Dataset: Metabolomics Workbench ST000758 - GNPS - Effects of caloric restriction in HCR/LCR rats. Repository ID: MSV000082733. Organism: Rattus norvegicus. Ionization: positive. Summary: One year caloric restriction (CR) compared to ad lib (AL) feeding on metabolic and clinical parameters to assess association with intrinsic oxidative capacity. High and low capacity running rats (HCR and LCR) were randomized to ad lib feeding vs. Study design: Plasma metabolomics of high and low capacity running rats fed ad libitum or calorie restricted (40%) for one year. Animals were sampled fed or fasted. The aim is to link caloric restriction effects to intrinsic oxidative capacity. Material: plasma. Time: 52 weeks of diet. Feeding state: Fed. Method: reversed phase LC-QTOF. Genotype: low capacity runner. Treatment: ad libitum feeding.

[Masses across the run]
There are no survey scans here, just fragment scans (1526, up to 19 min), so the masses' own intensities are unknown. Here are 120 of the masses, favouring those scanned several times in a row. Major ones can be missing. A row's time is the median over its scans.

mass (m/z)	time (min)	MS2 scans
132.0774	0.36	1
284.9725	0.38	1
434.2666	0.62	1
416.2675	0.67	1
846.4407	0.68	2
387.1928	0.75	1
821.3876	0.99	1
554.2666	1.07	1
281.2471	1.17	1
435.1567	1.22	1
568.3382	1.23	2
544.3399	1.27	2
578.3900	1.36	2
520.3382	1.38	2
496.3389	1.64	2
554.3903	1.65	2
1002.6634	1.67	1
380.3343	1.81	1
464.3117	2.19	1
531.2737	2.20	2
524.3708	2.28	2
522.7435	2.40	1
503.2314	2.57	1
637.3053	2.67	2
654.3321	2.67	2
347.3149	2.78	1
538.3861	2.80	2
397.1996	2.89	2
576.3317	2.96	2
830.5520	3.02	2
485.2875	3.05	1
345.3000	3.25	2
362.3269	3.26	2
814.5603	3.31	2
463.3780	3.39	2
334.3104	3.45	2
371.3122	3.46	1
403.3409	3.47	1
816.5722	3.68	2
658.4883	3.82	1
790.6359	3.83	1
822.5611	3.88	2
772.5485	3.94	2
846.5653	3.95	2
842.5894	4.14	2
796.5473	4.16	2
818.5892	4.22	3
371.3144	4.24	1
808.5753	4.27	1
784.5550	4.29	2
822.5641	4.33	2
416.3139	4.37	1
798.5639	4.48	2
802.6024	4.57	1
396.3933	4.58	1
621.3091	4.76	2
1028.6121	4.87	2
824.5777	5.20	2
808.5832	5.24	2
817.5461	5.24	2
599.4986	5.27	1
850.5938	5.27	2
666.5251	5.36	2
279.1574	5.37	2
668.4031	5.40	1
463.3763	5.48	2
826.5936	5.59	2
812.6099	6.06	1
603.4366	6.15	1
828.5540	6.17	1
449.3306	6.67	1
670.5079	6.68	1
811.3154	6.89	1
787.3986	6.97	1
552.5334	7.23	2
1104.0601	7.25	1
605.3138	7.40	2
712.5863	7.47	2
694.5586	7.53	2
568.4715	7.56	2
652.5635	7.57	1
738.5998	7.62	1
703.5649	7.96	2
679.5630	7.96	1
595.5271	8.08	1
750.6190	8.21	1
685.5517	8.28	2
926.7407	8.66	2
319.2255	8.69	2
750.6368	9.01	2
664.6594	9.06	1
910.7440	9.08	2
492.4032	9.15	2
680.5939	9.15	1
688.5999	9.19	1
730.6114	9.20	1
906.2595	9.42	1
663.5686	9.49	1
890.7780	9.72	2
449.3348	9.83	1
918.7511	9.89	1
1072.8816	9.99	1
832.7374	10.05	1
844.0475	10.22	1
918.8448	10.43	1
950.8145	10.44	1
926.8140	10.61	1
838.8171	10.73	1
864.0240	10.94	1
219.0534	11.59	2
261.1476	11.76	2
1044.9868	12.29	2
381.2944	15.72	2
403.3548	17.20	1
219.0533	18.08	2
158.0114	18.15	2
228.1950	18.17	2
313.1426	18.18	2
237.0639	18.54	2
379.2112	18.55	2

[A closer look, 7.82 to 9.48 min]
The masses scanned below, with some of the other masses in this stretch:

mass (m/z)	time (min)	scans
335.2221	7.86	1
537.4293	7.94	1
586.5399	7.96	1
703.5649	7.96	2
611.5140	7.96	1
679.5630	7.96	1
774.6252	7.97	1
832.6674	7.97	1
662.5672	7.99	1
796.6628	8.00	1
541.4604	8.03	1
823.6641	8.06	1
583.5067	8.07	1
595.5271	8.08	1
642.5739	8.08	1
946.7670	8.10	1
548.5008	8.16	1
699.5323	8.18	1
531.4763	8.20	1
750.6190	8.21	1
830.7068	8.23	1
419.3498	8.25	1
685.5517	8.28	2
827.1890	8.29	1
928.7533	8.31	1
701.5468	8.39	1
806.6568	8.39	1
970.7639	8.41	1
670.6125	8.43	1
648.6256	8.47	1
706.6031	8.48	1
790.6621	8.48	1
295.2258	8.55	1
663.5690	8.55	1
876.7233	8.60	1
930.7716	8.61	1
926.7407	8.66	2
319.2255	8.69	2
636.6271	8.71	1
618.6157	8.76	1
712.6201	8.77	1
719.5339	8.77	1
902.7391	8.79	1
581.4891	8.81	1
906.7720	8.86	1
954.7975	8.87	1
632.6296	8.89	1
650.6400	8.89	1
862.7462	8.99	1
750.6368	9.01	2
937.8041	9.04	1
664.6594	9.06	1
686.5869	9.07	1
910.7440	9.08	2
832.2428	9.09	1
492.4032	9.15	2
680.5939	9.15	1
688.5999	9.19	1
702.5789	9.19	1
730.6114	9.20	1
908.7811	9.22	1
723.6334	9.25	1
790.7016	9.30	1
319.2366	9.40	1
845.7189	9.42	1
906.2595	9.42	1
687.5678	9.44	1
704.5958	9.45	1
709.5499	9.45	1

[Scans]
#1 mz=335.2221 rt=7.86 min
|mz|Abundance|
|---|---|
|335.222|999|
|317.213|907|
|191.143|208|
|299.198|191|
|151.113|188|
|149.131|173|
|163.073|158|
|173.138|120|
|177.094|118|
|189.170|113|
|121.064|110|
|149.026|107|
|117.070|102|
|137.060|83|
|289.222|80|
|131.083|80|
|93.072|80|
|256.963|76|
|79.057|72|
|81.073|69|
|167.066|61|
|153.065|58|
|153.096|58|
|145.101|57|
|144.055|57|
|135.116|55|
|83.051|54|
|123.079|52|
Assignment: Ion formula C20H31O4+; adduct and structure open.

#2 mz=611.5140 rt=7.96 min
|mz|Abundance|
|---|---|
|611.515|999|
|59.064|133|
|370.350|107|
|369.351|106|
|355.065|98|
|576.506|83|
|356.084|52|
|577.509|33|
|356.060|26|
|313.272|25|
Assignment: Tentative composition C39H67N2O3+. Another ion of the same compound would help confirm this.

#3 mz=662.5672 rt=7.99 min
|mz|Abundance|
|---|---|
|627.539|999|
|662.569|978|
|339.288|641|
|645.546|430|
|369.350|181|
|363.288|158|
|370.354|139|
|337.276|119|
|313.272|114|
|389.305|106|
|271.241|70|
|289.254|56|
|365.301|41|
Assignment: Assigned product ions: 645.546 C41H73O5+, 627.539 C41H71O4+, 339.288 C21H39O3+. Lipid: DG 38:4 (C41H72O5, [M+NH4]+).

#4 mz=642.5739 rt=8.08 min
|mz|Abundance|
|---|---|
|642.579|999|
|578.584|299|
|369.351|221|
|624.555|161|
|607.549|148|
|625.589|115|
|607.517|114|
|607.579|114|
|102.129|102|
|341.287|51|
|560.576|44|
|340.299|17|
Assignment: Reads as inorganic or metal-containing ion.

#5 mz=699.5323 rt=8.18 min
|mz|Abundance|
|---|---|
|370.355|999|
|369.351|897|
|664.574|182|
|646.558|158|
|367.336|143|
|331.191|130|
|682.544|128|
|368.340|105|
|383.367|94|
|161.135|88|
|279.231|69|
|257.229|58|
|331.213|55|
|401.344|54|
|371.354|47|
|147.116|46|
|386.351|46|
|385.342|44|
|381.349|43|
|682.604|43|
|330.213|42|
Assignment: Likely formula C45H72O4 ([M+Na]+, ion C45H72NaO4+). Likely class: Steroids and steroid derivatives. Another ion of the same compound would help confirm this.

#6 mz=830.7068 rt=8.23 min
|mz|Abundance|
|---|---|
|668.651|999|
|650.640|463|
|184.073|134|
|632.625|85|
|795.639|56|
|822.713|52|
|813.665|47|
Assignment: Ion formula C48H96NO9+; adduct and structure open.

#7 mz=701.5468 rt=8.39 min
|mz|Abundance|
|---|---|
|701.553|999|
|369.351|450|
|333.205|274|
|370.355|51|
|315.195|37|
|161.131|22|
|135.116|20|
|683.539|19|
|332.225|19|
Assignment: Likely formula C45H74O4 ([M+Na]+, ion C45H74NaO4+). Likely class: Steroids and steroid derivatives. Another ion of the same compound would help confirm this.

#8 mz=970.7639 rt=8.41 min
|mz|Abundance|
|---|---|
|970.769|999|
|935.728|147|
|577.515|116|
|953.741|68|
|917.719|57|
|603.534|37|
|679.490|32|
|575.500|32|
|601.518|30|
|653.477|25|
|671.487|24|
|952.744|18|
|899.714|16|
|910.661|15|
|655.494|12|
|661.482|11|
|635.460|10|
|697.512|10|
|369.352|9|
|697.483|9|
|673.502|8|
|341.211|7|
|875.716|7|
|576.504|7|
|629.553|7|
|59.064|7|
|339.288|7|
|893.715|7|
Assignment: Tentative composition C59H104NO9+.

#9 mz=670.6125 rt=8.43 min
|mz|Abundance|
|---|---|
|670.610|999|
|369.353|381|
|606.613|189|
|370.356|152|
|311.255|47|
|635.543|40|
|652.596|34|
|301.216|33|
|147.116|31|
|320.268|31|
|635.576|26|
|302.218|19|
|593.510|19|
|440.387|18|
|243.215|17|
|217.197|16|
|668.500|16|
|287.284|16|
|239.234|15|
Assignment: Ion formula C42H81NNaO3+; adduct and structure open. Another ion of the same compound would help confirm this.

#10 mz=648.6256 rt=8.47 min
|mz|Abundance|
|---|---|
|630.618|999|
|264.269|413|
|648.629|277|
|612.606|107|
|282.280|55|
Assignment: The fragments point to ceramide: Cer 18:1;O2/24:1, C42H81NO3, [M+H]+.

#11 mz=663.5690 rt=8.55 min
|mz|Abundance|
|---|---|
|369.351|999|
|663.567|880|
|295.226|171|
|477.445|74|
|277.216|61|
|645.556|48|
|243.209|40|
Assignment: Peaks explained: 477.445 C35H57+, 369.351 C27H45+, 295.226 C18H31O3+. Ion formula C45H75O3+; adduct and structure open. Likely class: Steroids and steroid derivatives.

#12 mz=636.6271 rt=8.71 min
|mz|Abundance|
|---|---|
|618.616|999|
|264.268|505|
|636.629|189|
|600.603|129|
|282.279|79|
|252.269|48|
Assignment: Fragments are those of a ceramide. Mass fits Cer 18:1;O2/23:0, C41H81NO3, as [M+H]+.

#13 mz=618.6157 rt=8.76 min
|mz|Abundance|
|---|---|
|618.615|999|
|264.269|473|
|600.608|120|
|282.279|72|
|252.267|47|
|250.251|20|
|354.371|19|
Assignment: Elutes with scan 12, and the two masses fit one molecule, C41H81NO3, as [M+H]+ there and [M+H-H2O]+ here. So this ion is probably C41H80NO2+.

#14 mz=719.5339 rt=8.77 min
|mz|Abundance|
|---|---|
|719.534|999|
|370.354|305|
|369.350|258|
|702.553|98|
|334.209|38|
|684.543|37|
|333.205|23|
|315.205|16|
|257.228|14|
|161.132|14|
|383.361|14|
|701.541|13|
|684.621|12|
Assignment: Tentative composition C45H76KO4+. Another ion of the same compound would help confirm this.

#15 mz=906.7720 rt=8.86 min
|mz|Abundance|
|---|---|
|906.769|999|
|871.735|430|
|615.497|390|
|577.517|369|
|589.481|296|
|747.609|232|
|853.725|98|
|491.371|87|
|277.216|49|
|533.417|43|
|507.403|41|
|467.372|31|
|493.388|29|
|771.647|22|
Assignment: Ion C55H104NO8+; neutral C55H100O8, RDBE 6; structure open.

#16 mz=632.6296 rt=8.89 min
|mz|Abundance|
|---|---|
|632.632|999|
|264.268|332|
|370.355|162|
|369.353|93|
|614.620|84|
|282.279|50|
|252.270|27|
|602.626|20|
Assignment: Ion formula C42H82NO2+; adduct and structure open.

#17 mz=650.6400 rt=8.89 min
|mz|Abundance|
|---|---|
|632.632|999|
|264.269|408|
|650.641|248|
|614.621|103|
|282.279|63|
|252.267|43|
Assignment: Cer 18:1;O2/24:0, C42H83NO3, [M+H]+; ceramide by its class-specific fragments.

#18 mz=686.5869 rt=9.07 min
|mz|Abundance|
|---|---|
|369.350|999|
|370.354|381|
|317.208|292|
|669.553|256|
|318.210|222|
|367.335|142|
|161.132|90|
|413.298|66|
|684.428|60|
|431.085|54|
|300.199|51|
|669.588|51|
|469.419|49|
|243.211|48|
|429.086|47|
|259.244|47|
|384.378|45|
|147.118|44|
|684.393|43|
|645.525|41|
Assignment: Ion formula C47H76NO2+; adduct and structure open. Another ion of the same compound would help confirm this.

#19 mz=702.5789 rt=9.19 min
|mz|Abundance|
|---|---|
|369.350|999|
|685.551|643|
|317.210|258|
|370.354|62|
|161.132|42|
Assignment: Ion formula C45H77NNaO3+; adduct and structure open. Another ion of the same compound would help confirm this.

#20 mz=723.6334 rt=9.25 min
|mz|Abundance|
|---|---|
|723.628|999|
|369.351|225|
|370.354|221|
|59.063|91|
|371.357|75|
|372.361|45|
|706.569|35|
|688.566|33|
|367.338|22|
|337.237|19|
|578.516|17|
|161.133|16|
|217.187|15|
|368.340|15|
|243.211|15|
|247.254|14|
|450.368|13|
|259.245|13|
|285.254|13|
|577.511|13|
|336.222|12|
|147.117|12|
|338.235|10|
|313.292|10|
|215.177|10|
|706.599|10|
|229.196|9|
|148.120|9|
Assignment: Small ions: 161.133 C12H17+, 147.117 C11H15+.

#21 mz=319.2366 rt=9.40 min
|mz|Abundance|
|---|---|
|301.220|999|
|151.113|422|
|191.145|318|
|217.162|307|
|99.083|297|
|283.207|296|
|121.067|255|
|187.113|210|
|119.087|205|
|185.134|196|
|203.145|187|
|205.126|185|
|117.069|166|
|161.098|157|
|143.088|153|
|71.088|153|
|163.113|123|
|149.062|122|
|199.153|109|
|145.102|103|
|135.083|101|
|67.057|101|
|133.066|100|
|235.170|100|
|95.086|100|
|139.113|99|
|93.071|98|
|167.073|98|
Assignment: Small ions: 95.086 C7H11+, 93.071 C7H9+.

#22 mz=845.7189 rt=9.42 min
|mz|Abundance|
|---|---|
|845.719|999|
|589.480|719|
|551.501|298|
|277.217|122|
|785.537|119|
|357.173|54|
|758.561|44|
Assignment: Tentative composition C53H97O7+.

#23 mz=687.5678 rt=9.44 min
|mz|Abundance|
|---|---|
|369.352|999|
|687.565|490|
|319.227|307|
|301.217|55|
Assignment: Ion formula C47H75O3+; adduct and structure open. Another ion of the same compound would help confirm this.

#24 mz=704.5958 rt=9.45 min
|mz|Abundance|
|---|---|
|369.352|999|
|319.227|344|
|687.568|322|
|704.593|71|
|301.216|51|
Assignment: Probably CE 20:5;O, C47H74O3, as [M+NH4]+.

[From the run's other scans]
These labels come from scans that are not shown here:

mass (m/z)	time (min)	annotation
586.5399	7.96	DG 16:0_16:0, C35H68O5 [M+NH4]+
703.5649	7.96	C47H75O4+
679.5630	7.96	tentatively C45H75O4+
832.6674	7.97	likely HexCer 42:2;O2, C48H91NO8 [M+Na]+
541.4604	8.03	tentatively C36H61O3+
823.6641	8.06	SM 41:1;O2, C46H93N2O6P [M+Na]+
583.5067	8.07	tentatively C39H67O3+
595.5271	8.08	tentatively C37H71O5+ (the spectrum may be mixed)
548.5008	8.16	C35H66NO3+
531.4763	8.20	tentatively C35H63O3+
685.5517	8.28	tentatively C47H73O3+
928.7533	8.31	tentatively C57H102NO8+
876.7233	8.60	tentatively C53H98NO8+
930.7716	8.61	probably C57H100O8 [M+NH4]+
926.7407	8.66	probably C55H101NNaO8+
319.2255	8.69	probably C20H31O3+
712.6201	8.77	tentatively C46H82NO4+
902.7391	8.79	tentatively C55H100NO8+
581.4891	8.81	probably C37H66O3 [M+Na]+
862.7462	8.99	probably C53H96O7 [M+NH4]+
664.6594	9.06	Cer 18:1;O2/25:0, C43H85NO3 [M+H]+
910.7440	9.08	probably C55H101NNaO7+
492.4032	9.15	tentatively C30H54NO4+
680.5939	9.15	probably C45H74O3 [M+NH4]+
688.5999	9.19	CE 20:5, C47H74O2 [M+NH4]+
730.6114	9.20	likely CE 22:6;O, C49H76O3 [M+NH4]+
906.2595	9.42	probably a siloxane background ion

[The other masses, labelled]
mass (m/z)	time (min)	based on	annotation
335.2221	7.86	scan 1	C20H31O4+
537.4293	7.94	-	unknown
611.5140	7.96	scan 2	tentatively C39H67N2O3+
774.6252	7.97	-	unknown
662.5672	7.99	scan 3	DG 38:4, C41H72O5 [M+NH4]+
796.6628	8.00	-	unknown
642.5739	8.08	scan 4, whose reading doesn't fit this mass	unknown
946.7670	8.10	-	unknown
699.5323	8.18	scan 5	probably C45H72O4 [M+Na]+
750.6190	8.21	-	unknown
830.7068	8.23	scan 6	C48H96NO9+
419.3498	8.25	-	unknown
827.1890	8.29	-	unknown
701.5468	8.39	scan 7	probably C45H74O4 [M+Na]+
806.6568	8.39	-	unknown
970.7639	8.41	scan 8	tentatively C59H104NO9+
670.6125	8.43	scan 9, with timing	probably [M+Na]+ of the molecule that gives 648.6256 (Cer 18:1;O2/24:1)
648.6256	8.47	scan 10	Cer 18:1;O2/24:1, C42H81NO3 [M+H]+
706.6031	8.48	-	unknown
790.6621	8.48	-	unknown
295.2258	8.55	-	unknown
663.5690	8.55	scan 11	C45H75O3+
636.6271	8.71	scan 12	Cer 18:1;O2/23:0, C41H81NO3 [M+H]+
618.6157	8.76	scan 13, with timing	probably [M+H-H2O]+ of the molecule that gives 636.6271 (Cer 18:1;O2/23:0)
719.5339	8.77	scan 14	tentatively C45H76KO4+
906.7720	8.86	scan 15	C55H104NO8+
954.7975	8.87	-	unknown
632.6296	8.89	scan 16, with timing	probably [M+H-H2O]+ of the molecule that gives 650.6400 (Cer 18:1;O2/24:0)
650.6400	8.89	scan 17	Cer 18:1;O2/24:0, C42H83NO3 [M+H]+
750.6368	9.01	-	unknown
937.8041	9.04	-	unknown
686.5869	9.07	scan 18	probably C47H76NO2+
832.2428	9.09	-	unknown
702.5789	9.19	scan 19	probably C45H77NNaO3+
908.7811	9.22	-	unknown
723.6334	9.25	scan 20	unknown
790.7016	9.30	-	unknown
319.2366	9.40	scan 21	unknown
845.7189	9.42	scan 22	tentatively C53H97O7+
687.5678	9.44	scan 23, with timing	probably [M+H]+ of the molecule that gives 704.5958 (likely CE 20:5;O)
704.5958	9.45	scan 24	likely CE 20:5;O, C47H74O3 [M+NH4]+
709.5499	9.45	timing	probably [M+Na]+ of the molecule that gives 704.5958 (likely CE 20:5;O)

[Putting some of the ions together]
- At 8.47 min, 2 masses probably come from one molecule, Cer 18:1;O2/24:1 (C42H81NO3): 648.6256 [M+H]+ and 670.6125 [M+Na]+.
- At 8.71 min, 2 masses probably come from one molecule, Cer 18:1;O2/23:0 (C41H81NO3): 636.6271 [M+H]+ and 618.6157 [M+H-H2O]+.
- At 8.89 min, 2 masses probably come from one molecule, Cer 18:1;O2/24:0 (C42H83NO3): 650.6400 [M+H]+ and 632.6296 [M+H-H2O]+.
- At 9.45 min, 3 masses probably come from one molecule, likely CE 20:5;O (C47H74O3): 704.5958 [M+NH4]+, 687.5678 [M+H]+ and 709.5499 [M+Na]+.